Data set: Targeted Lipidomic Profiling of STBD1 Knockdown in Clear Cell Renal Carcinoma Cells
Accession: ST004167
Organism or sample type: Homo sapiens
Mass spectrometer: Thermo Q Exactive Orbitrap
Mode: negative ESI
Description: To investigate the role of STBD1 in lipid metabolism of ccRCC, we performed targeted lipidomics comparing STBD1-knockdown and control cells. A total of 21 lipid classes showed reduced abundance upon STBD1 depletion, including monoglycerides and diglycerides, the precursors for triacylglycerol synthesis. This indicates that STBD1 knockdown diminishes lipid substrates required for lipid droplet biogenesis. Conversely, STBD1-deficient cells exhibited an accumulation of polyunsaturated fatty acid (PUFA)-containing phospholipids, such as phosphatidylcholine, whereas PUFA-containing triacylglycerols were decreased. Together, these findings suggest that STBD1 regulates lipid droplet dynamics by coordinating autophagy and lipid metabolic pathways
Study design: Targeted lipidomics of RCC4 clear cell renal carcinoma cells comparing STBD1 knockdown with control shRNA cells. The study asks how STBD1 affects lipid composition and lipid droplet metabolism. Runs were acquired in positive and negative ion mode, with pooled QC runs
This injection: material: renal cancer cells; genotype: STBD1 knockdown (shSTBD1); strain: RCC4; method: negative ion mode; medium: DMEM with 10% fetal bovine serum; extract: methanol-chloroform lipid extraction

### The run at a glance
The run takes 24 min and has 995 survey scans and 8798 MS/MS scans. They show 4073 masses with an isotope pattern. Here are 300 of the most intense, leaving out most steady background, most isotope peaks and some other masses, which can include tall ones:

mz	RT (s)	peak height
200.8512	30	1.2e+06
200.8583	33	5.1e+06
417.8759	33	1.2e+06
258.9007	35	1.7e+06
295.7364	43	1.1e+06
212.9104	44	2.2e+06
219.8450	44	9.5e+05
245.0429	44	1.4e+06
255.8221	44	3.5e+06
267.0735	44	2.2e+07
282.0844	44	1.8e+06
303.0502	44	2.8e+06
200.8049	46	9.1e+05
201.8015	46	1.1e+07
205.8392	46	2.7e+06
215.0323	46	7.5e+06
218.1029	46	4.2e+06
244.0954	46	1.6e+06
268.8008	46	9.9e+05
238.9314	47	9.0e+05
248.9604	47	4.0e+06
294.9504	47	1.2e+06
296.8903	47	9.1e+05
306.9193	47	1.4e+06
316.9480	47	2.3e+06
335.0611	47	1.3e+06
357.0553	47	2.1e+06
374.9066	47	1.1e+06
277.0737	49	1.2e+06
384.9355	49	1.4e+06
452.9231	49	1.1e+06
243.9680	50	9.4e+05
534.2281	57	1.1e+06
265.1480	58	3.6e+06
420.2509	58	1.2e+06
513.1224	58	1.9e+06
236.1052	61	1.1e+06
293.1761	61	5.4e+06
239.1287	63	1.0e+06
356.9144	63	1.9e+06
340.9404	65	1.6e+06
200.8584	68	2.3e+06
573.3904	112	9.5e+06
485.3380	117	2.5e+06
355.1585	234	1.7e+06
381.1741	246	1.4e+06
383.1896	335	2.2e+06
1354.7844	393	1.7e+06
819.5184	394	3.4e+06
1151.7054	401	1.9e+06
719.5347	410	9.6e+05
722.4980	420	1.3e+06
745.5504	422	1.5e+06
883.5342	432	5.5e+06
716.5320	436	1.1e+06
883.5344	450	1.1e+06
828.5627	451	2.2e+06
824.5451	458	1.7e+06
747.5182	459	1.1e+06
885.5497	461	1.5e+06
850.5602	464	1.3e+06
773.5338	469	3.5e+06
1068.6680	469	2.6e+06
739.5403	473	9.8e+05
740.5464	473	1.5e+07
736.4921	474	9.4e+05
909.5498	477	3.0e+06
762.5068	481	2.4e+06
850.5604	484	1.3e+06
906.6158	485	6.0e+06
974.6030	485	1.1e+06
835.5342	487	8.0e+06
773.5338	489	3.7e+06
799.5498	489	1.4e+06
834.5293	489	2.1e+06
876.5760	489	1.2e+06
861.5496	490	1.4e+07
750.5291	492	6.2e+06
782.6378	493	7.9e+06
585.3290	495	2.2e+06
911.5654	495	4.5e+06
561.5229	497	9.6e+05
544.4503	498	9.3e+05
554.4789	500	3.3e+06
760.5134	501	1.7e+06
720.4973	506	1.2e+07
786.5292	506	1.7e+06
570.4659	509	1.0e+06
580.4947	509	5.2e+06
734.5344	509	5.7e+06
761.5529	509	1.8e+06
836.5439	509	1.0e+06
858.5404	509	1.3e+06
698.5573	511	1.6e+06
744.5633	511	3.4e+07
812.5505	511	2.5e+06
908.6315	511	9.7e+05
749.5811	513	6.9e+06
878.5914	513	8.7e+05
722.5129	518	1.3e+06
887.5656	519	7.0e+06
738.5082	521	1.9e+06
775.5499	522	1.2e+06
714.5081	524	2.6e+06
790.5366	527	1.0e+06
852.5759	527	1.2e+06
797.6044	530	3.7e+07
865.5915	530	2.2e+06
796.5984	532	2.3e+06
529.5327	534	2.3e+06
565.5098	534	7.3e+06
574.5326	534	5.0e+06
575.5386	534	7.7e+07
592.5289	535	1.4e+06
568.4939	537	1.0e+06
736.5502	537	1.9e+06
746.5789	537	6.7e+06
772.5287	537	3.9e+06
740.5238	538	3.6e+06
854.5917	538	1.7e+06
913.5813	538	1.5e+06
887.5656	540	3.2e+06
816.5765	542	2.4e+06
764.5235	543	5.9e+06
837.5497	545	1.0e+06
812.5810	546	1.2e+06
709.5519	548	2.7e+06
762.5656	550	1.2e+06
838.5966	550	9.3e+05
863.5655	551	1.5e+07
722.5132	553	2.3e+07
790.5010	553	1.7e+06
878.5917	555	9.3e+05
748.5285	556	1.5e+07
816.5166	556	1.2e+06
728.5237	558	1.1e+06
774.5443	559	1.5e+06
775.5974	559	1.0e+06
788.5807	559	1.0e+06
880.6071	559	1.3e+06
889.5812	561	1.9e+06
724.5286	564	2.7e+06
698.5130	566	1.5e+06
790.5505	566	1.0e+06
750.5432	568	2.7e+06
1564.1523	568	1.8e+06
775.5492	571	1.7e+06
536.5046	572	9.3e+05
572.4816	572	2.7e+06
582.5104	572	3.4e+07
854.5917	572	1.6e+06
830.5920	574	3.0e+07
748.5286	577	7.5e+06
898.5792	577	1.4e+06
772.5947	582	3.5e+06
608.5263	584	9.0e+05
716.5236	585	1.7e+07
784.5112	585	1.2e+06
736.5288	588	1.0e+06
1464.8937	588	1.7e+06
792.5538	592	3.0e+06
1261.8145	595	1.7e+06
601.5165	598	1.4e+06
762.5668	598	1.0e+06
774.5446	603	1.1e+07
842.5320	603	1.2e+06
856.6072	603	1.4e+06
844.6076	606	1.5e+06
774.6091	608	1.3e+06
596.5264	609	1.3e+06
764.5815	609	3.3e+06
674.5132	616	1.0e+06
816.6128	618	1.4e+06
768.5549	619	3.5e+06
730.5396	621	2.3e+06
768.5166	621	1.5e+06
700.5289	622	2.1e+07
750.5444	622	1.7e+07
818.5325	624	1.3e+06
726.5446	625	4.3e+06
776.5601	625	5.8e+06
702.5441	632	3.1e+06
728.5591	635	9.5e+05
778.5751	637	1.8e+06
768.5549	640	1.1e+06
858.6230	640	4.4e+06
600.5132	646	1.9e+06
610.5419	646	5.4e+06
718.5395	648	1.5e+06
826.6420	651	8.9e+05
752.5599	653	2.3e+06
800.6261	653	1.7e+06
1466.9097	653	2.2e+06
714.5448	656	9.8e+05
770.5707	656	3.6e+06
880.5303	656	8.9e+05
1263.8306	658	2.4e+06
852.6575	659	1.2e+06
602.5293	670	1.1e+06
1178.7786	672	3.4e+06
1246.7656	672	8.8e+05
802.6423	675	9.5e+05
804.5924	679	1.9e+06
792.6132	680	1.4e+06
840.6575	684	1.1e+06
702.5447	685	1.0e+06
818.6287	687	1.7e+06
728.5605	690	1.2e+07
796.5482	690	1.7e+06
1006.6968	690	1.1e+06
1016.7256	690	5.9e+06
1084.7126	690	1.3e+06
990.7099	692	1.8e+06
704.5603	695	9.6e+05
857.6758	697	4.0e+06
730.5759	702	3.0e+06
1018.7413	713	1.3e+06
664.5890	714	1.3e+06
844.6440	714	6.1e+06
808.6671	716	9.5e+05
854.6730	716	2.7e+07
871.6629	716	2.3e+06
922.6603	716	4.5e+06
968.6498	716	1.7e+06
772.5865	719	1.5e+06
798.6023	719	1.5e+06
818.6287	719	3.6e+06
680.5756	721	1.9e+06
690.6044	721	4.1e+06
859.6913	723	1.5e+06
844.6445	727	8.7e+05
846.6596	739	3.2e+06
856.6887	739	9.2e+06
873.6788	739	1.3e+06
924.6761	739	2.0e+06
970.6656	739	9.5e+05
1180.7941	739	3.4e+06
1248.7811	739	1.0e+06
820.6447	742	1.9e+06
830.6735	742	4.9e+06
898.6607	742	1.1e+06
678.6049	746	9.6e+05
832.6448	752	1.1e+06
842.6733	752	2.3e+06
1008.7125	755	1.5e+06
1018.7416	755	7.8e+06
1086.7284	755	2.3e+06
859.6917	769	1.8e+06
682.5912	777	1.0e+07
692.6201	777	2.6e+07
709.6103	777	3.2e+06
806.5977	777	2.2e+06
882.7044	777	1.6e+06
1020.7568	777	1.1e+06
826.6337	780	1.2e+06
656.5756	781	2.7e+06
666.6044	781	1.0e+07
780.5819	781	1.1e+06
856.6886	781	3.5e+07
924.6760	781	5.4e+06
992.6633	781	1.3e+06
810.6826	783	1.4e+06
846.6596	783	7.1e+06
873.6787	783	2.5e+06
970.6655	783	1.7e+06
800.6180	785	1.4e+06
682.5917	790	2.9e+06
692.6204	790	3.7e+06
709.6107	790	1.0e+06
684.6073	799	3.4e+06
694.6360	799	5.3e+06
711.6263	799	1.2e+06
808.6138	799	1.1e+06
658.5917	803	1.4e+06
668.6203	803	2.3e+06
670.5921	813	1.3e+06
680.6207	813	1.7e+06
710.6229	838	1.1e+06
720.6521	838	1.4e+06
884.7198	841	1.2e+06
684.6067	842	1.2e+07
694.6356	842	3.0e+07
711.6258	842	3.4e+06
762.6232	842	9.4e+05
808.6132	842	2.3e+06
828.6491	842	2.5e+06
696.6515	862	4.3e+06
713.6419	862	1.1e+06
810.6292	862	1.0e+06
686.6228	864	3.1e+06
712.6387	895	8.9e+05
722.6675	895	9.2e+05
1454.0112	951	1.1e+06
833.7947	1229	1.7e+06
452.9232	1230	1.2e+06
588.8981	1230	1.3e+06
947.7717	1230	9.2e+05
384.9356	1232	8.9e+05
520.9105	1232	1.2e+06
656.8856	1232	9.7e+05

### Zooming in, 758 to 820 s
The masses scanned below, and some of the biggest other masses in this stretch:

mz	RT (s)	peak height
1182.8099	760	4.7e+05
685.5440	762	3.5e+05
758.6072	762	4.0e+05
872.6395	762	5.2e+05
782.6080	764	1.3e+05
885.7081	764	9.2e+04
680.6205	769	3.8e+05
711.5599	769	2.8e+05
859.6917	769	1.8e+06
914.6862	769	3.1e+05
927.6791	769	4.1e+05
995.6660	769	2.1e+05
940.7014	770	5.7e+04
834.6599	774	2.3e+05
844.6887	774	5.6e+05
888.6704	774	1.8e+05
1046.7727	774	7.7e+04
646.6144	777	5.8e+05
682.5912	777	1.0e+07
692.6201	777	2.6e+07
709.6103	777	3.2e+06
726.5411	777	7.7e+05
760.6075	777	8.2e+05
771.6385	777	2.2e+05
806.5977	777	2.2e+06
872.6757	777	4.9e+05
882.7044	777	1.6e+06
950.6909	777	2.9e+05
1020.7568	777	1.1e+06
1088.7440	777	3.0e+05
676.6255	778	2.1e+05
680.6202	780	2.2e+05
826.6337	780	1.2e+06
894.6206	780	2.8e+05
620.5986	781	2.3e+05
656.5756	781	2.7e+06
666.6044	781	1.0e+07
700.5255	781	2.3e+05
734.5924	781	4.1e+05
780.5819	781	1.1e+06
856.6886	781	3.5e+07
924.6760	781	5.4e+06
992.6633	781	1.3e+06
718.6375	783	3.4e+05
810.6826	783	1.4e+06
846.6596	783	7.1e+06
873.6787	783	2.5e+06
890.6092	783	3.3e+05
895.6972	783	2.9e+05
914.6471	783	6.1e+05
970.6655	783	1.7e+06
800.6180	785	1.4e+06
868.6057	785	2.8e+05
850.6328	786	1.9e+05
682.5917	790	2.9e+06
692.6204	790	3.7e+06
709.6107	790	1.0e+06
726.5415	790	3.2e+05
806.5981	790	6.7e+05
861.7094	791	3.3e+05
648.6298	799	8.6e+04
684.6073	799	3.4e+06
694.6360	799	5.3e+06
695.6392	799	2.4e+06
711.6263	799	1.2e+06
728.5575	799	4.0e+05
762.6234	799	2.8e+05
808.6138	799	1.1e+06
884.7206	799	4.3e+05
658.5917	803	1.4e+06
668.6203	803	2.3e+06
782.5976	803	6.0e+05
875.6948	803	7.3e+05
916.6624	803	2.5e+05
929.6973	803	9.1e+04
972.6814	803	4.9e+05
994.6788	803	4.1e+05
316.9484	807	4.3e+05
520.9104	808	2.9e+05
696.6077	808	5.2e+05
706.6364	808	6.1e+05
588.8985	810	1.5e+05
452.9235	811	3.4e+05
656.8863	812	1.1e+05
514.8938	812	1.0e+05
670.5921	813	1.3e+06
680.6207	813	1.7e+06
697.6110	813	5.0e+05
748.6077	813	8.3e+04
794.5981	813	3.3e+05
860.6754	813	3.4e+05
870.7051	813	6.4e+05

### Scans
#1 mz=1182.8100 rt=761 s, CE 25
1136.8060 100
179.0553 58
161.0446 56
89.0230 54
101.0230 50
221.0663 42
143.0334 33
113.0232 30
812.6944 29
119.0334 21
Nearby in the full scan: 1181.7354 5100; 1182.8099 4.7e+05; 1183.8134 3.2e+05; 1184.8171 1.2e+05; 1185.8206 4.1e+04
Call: Assigned product ions: 1136.8060 C60H114NO18-, 179.0553 C6H11O6-. The ion is C61H116NO20-. (p = 0.93) Class: Sphingolipids.

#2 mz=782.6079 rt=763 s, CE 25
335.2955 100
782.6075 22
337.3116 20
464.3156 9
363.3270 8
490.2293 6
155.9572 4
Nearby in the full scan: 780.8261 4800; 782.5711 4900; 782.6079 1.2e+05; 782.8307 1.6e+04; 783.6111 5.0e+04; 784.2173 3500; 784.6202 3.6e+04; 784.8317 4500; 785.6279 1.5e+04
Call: C45H85NO7P-; most likely C45H86NO7P as [M-H]-. No structure assigned. (p = 0.98)

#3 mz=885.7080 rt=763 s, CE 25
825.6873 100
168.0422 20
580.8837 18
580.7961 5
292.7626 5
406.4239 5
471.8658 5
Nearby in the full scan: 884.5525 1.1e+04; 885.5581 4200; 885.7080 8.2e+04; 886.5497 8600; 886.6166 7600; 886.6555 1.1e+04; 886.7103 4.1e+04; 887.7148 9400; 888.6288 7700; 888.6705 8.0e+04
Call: Level 3: SM 44:2;O2 | C49H97N2O6P | [M+HCOO]-.

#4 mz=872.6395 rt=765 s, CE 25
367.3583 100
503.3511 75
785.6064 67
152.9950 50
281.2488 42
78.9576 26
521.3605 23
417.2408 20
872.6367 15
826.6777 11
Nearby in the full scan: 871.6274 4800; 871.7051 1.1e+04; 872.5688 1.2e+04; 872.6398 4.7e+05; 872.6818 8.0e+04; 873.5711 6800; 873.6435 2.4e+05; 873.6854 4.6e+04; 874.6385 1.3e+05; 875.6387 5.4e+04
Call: [M-H]- of PS 18:1_24:0, C48H92NO10P (rule-based lipid annotation).

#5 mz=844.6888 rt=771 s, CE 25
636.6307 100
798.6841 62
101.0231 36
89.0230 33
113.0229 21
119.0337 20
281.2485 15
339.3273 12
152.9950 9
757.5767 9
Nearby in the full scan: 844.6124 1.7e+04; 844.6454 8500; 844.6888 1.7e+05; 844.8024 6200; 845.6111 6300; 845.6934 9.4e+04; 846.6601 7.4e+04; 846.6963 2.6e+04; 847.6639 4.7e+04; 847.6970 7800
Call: The ion is C48H94NO10-. (p = 1.00)

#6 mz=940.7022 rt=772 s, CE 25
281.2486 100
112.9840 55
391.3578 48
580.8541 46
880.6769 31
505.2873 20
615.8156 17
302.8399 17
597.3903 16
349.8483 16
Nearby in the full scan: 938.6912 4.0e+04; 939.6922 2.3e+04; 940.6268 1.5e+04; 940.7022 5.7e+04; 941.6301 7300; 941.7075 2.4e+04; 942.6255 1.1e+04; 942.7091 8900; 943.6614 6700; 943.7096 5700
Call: Assigned product ions: 880.6769 C51H95NO8P-, 505.2873 C32H42O3P-, 391.3578 C26H47O2-, 281.2486 C18H33O2-. phosphatidylcholine; PC 18:1_26:2; C52H98NO8P; [M+HCOO]-.

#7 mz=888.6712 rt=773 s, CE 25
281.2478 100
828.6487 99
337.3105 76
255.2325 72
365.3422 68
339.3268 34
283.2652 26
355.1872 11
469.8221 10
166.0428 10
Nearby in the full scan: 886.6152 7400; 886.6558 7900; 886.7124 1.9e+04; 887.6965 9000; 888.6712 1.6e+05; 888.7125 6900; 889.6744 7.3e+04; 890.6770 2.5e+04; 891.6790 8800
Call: PC 40:1, C48H94NO8P, [M+HCOO]-; phosphatidylcholine by its class-specific fragments.

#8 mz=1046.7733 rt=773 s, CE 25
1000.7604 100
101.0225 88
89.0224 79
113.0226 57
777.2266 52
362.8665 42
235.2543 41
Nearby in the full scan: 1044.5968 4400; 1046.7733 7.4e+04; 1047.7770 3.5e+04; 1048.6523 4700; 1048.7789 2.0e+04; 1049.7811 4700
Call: Ion formula probably C57H108NO15-. Some main peaks are unassigned, so the spectrum may be mixed.

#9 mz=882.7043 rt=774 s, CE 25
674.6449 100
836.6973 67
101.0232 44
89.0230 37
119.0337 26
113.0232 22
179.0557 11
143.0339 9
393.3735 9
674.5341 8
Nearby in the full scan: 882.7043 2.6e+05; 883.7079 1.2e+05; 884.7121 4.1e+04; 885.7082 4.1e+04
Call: The ion is C51H96NO10-. (p = 1.00)

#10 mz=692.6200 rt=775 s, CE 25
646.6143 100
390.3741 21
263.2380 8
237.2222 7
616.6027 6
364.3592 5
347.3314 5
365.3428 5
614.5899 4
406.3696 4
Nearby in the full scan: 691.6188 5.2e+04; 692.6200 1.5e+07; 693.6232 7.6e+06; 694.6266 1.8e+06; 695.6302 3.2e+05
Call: Assigned product ions: 646.6143 C42H80NO3-, 390.3741 C26H48NO-, 263.2380 C18H31O-, 237.2222 C16H29O-. The ion is C43H82NO5-. (p = 1.00)

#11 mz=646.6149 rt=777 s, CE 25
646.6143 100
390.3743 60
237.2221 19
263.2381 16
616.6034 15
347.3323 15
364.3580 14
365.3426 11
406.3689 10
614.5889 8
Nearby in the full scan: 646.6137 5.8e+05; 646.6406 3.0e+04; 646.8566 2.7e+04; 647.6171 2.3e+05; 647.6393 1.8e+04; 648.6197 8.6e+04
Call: Comes out with scan 10, and together they fit one molecule, C42H81NO3, as [M+HCOO]- there and [M-H]- here. That would make the ion C42H80NO3-.

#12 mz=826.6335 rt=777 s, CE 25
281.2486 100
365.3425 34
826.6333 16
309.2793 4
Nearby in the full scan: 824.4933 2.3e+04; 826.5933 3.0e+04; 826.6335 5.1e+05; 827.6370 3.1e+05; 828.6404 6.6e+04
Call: Level 3: PE 18:1_24:1 | C47H90NO8P | [M-H]-.

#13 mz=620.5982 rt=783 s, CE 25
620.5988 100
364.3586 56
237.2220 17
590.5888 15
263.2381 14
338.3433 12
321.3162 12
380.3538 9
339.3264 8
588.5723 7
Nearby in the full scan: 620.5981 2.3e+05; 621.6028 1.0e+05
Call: Fragments: 590.5888 C39H76NO2-, 364.3586 C24H46NO-, 263.2381 C18H31O-, 237.2220 C16H29O-. Level 3: C40H79NO3 | [M-H]- | Cer 40:1;O2 or isomer.

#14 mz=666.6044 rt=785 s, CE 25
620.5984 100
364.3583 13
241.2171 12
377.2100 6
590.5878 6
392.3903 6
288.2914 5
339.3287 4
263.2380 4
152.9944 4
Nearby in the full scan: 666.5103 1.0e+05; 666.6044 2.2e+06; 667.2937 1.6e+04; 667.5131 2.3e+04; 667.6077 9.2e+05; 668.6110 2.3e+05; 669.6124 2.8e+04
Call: Appears at about the same time as scan 13, and the two masses fit one molecule, C40H79NO3, as [M-H]- there and [M+HCOO]- here. The ion is then C41H80NO5-.

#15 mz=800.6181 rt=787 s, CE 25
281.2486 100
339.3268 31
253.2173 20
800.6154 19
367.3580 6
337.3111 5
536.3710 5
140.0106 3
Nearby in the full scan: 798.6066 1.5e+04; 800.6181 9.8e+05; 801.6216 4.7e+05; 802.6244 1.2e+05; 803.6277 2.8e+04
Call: Level 3: PE 18:1_22:0 | C45H88NO8P | [M-H]-. Double-bond positions are not determined.

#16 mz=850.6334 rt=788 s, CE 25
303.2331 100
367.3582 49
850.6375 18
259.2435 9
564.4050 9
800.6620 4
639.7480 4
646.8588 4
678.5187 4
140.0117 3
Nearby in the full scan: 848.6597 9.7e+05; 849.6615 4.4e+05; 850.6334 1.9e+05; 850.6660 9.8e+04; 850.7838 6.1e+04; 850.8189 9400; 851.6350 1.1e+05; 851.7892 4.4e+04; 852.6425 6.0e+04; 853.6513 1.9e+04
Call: Lipid: PE 20:4_24:0 (C49H90NO8P, [M-H]-). Double-bond positions are not determined.

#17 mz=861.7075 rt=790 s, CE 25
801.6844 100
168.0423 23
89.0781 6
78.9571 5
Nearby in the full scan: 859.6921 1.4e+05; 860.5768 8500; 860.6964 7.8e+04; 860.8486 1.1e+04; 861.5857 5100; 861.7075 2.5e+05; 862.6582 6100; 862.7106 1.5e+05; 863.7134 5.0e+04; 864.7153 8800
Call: Peaks explained: 801.6844 C46H94N2O6P-, 168.0423 C4H11NO4P-. sphingomyelin; SM 42:0;O2; C47H97N2O6P; [M+HCOO]-.

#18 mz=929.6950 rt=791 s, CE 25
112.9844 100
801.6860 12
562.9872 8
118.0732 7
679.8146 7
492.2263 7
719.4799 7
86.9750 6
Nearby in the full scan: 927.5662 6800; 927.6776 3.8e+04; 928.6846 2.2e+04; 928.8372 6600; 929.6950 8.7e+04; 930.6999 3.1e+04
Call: Ion formula probably C49H99N2NaO10P-. Another ion of the same compound would help confirm this.

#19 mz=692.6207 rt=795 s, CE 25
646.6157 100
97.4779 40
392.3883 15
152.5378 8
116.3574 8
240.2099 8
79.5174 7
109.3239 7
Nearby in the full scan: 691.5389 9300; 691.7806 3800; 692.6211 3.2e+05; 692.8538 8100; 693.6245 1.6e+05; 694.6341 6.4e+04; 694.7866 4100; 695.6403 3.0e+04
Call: Mass differences fit CH2O2 to 646.6157. The ion is C43H82NO5-. (p = 0.94) Class: Sphingolipids.

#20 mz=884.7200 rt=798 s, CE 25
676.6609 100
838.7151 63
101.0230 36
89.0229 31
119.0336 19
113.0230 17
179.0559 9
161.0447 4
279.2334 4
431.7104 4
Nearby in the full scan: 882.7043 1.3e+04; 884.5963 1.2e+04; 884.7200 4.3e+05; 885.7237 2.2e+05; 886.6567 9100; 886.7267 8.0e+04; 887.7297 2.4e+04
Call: Assigned ions: 838.7151 C50H96NO8-, 676.6609 C44H86NO3-, 179.0559 C6H11O6-. The ion is C51H98NO10-. (p = 0.97)

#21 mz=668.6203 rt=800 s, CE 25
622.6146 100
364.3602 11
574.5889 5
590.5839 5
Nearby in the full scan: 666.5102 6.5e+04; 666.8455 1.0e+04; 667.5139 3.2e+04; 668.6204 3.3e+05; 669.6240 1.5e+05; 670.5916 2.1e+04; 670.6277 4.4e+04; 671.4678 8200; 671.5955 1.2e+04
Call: The ion is C41H82NO5-. (p = 1.00)

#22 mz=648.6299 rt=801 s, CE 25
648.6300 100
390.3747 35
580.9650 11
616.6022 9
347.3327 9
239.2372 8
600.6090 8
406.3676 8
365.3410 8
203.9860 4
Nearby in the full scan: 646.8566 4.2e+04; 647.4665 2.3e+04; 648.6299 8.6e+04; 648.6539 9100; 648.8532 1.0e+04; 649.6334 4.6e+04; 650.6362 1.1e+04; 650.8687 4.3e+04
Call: The ion is C42H82NO3-. (p = 1.00)

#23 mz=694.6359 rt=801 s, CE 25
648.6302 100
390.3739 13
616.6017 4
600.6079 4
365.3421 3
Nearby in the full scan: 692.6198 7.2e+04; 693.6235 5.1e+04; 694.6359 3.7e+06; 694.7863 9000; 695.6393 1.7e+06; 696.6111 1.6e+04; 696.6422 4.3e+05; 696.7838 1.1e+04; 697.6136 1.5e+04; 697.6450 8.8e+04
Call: Appears at about the same time as scan 22, and the two masses fit one molecule, C42H83NO3, as [M-H]- there and [M+HCOO]- here. So this ion is probably C43H84NO5-.

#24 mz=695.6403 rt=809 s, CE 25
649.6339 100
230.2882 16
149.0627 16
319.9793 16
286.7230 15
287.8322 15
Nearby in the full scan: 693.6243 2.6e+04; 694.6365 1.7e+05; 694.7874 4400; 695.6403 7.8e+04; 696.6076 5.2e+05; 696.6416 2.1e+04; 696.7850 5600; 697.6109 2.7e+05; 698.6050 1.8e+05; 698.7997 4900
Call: Mass differences fit CH2O2 to 649.6339. Ion formula probably C43H84NO5-. What was isolated is the M+1 isotope of that ion.

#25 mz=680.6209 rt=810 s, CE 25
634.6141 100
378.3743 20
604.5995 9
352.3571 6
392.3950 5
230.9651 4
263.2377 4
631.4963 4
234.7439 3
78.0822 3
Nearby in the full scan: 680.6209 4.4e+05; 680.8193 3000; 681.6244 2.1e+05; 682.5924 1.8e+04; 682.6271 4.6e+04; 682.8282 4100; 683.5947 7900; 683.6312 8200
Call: The ion is C42H82NO5-. (p = 1.00)

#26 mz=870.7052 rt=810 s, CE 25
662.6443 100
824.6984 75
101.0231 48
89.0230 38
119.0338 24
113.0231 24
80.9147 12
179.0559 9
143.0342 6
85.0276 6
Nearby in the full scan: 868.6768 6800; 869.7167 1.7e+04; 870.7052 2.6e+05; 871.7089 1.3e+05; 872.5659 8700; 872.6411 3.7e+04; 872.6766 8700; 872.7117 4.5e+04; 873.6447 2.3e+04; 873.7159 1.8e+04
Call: The ion is C50H96NO10-. (p = 0.99) Class: Sphingolipids.

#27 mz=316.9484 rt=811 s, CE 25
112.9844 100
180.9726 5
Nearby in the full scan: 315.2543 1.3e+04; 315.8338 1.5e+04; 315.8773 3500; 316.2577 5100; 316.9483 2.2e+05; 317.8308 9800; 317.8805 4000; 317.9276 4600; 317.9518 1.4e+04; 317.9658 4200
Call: Likely inorganic or metal-containing ion. (p = 0.65)

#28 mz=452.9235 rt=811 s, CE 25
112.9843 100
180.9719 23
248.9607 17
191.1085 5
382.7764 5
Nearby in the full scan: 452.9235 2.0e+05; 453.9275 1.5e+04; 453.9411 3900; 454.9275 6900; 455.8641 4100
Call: Likely inorganic or metal-containing ion. (p = 0.80)

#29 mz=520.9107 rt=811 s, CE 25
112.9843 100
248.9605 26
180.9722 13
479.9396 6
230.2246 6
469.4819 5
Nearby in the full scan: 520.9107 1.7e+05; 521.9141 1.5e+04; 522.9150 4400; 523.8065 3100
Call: Likely inorganic or metal-containing ion. (p = 0.80)

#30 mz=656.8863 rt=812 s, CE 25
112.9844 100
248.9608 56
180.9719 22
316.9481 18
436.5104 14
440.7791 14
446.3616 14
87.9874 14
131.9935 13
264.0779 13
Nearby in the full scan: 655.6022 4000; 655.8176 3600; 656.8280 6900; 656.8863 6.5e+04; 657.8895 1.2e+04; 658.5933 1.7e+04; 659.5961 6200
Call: Likely inorganic or metal-containing ion. (p = 0.80)

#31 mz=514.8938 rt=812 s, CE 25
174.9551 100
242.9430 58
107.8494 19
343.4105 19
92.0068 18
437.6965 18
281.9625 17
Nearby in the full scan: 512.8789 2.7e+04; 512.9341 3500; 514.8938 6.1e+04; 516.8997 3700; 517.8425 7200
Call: Likely inorganic or metal-containing ion. (p = 0.65)

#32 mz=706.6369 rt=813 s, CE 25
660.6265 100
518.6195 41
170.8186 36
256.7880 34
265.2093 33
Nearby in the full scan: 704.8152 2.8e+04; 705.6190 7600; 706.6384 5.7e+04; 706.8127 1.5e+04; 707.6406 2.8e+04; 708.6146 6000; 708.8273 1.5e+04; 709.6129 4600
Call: Ion formula probably C44H84NO5-. This scan alone may not settle the call.

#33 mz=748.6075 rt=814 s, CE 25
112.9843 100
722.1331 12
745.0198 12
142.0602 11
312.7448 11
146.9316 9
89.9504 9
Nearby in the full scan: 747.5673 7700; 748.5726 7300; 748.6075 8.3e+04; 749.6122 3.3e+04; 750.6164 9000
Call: Appears at about the same time as scan 25, and together they fit one molecule, C41H81NO3, as [M+HCOO]- there and [M+HCOO+HCOONa]- here. The ion is then C43H83NNaO7-.

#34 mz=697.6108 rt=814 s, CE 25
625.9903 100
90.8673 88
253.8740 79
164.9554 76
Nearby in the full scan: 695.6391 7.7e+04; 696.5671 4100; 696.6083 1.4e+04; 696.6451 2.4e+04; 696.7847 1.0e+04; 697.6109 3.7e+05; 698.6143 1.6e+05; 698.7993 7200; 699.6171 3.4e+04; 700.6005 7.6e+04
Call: Appears at about the same time as scan 25, and the two masses fit one molecule, C41H81NO3, as [M+HCOO]- there and [M+NO3]- here. From this scan alone: Likely inorganic or metal-containing ion. (p = 0.65)

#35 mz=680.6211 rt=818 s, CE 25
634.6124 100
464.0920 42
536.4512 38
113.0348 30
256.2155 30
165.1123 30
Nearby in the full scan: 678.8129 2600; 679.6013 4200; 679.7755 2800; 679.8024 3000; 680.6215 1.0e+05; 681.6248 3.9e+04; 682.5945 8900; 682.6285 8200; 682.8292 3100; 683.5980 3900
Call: Ion formula probably C42H82NO5-. This scan alone may not settle the call. Some main peaks are unassigned, so the spectrum may be mixed.

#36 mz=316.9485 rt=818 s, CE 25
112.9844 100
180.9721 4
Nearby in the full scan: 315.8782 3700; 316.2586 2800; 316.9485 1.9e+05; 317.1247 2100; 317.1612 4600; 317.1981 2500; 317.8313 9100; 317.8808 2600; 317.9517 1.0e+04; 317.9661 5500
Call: Likely inorganic or metal-containing ion. (p = 0.65)

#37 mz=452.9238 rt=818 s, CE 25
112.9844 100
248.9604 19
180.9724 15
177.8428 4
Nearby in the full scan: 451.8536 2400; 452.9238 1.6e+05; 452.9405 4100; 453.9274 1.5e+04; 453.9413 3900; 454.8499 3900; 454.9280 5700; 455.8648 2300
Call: Likely inorganic or metal-containing ion. (p = 0.80)

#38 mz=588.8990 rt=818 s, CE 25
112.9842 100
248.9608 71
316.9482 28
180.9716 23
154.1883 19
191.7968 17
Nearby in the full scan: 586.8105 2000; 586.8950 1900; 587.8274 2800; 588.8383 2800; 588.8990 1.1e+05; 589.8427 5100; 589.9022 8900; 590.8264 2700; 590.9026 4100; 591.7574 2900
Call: Likely inorganic or metal-containing ion. (p = 0.80)

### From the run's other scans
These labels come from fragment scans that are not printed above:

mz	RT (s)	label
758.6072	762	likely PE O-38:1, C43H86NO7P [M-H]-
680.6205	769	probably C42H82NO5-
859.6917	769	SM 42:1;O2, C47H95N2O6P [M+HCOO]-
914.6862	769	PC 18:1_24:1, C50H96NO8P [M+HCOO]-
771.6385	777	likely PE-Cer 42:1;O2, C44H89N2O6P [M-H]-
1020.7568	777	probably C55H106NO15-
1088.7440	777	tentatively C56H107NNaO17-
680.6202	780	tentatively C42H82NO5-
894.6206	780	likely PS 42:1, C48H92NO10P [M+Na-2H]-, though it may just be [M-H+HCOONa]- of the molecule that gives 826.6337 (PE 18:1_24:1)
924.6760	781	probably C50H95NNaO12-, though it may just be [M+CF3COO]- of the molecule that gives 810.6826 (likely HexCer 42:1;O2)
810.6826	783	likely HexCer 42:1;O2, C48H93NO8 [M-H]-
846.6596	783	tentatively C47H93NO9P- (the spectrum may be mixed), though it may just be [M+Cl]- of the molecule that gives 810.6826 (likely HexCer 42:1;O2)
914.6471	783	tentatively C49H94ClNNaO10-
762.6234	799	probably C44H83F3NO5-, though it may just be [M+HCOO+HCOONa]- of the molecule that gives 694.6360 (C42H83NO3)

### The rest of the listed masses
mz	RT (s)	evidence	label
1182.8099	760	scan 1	C61H116NO20-
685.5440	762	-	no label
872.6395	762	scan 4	PS 18:1_24:0, C48H92NO10P [M-H]-
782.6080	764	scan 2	probably C45H86NO7P [M-H]-
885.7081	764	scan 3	SM 44:2;O2, C49H97N2O6P [M+HCOO]-
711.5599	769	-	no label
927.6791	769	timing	probably [M+HCOO+HCOONa]- of the molecule that gives 859.6917 (SM 42:1;O2)
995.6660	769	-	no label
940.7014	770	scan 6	PC 18:1_26:2, C52H98NO8P [M+HCOO]-
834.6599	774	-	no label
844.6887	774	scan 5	C48H94NO10-
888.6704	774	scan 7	PC 40:1, C48H94NO8P [M+HCOO]-
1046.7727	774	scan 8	tentatively C57H108NO15- (the spectrum may be mixed)
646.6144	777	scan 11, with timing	probably [M-H]- of the molecule that gives 692.6201 (C42H81NO3)
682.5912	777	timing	probably [M+Cl]- of the molecule that gives 692.6201 (C42H81NO3)
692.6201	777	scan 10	C43H82NO5-, which with 646.6144, 682.5912, 709.6103 and 760.6075 fits [M+HCOO]- of C42H81NO3
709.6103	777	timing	probably [M+NO3]- of the molecule that gives 692.6201 (C42H81NO3)
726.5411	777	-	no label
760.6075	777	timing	probably [M+HCOO+HCOONa]- of the molecule that gives 692.6201 (C42H81NO3)
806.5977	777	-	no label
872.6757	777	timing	probably [M+Cl]- of the molecule that gives 882.7044 (C50H95NO8)
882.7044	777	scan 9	C51H96NO10-, which with 872.6757 and 950.6909 fits [M+HCOO]- of C50H95NO8
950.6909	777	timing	probably [M+HCOO+HCOONa]- of the molecule that gives 882.7044 (C50H95NO8)
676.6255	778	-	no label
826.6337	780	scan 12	PE 18:1_24:1, C47H90NO8P [M-H]-
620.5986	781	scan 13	tentatively Cer 40:1;O2 or an isomer, C40H79NO3 [M-H]-
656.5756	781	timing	probably [M+Cl]- of the molecule that gives 620.5986 (tentatively Cer 40:1;O2 or an isomer)
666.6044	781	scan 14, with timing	probably [M+HCOO]- of the molecule that gives 620.5986 (tentatively Cer 40:1;O2 or an isomer)
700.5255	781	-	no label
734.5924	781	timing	probably [M+CF3COO]- of the molecule that gives 620.5986 (tentatively Cer 40:1;O2 or an isomer)
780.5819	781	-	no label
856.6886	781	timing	probably [M+HCOO]- of the molecule that gives 810.6826 (likely HexCer 42:1;O2)
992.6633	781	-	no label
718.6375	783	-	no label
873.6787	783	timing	probably [M+NO3]- of the molecule that gives 810.6826 (likely HexCer 42:1;O2)
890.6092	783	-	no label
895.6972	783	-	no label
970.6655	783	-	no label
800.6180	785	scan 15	PE 18:1_22:0, C45H88NO8P [M-H]-
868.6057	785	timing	probably [M-H+HCOONa]- of the molecule that gives 800.6180 (PE 18:1_22:0)
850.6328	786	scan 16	PE 20:4_24:0, C49H90NO8P [M-H]-
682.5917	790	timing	probably [M+Cl]- of the molecule that gives 692.6204 (C42H81NO3)
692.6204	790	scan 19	C43H82NO5-, which with 682.5917 and 709.6107 fits [M+HCOO]- of C42H81NO3
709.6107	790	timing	probably [M+NO3]- of the molecule that gives 692.6204 (C42H81NO3)
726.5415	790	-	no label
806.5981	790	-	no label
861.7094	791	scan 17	SM 42:0;O2, C47H97N2O6P [M+HCOO]-
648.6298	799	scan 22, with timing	probably [M-H]- of the molecule that gives 694.6360 (C42H83NO3)
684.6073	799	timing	probably [M+Cl]- of the molecule that gives 694.6360 (C42H83NO3)
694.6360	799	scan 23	C43H84NO5-, which with 648.6298, 684.6073 and 711.6263 fits [M+HCOO]- of C42H83NO3
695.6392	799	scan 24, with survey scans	probably an isotope peak of 694.6360
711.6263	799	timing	probably [M+NO3]- of the molecule that gives 694.6360 (C42H83NO3)
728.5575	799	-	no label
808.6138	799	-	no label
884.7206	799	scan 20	C51H98NO10-
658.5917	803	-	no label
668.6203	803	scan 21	C41H82NO5-
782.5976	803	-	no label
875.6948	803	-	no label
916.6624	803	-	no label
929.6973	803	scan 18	tentatively C49H99N2NaO10P-
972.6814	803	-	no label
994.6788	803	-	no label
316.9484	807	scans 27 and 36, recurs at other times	probably an inorganic or metal-containing ion (perhaps background, or a peak's tail)
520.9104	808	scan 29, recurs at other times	probably an inorganic or metal-containing ion (perhaps background, or a peak's tail)
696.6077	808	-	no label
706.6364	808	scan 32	tentatively C44H84NO5-
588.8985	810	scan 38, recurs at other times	probably an inorganic or metal-containing ion (perhaps background, or a peak's tail)
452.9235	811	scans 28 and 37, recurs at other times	probably an inorganic or metal-containing ion (perhaps background, or a peak's tail)
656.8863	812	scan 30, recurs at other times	probably an inorganic or metal-containing ion (perhaps background, or a peak's tail)
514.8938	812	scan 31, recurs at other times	probably an inorganic or metal-containing ion (perhaps background, or a peak's tail)
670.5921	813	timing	probably [M+Cl]- of the molecule that gives 680.6207 (C41H81NO3)
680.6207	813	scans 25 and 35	C42H82NO5-, which with 670.5921, 697.6110 and 748.6077 fits [M+HCOO]- of C41H81NO3
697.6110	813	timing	probably [M+NO3]- of the molecule that gives 680.6207 (C41H81NO3)
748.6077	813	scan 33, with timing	probably [M+HCOO+HCOONa]- of the molecule that gives 680.6207 (C41H81NO3)
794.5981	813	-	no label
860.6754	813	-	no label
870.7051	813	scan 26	C50H96NO10-

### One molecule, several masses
- At 769 s, 2 masses probably come from one molecule, SM 42:1;O2 (C47H95N2O6P): 859.6917 [M+HCOO]- and 927.6791 [M+HCOO+HCOONa]-.
- At 777 s, 5 masses probably come from one molecule, C42H81NO3: 692.6201 [M+HCOO]-, 646.6144 [M-H]-, 682.5912 [M+Cl]-, 709.6103 [M+NO3]- and 760.6075 [M+HCOO+HCOONa]-.
- At 777 s, 3 masses probably come from one molecule, C50H95NO8: 882.7044 [M+HCOO]-, 872.6757 [M+Cl]- and 950.6909 [M+HCOO+HCOONa]-.
- At 781 s, 4 masses probably come from one molecule, tentatively Cer 40:1;O2 or an isomer (C40H79NO3): 620.5986 [M-H]-, 666.6044 [M+HCOO]-, 656.5756 [M+Cl]- and 734.5924 [M+CF3COO]-.
- At 783 s, 3 masses probably come from one molecule, likely HexCer 42:1;O2 (C48H93NO8): 810.6826 [M-H]-, 856.6886 [M+HCOO]- and 873.6787 [M+NO3]-.
- At 785 s, 2 masses probably come from one molecule, PE 18:1_22:0 (C45H88NO8P): 800.6180 [M-H]- and 868.6057 [M-H+HCOONa]-.
- At 790 s, 3 masses probably come from one molecule, C42H81NO3: 692.6204 [M+HCOO]-, 682.5917 [M+Cl]- and 709.6107 [M+NO3]-.
- At 799 s, 4 masses probably come from one molecule, C42H83NO3: 694.6360 [M+HCOO]-, 648.6298 [M-H]-, 684.6073 [M+Cl]- and 711.6263 [M+NO3]-.
- At 813 s, 4 masses probably come from one molecule, C41H81NO3: 680.6207 [M+HCOO]-, 670.5921 [M+Cl]-, 697.6110 [M+NO3]- and 748.6077 [M+HCOO+HCOONa]-.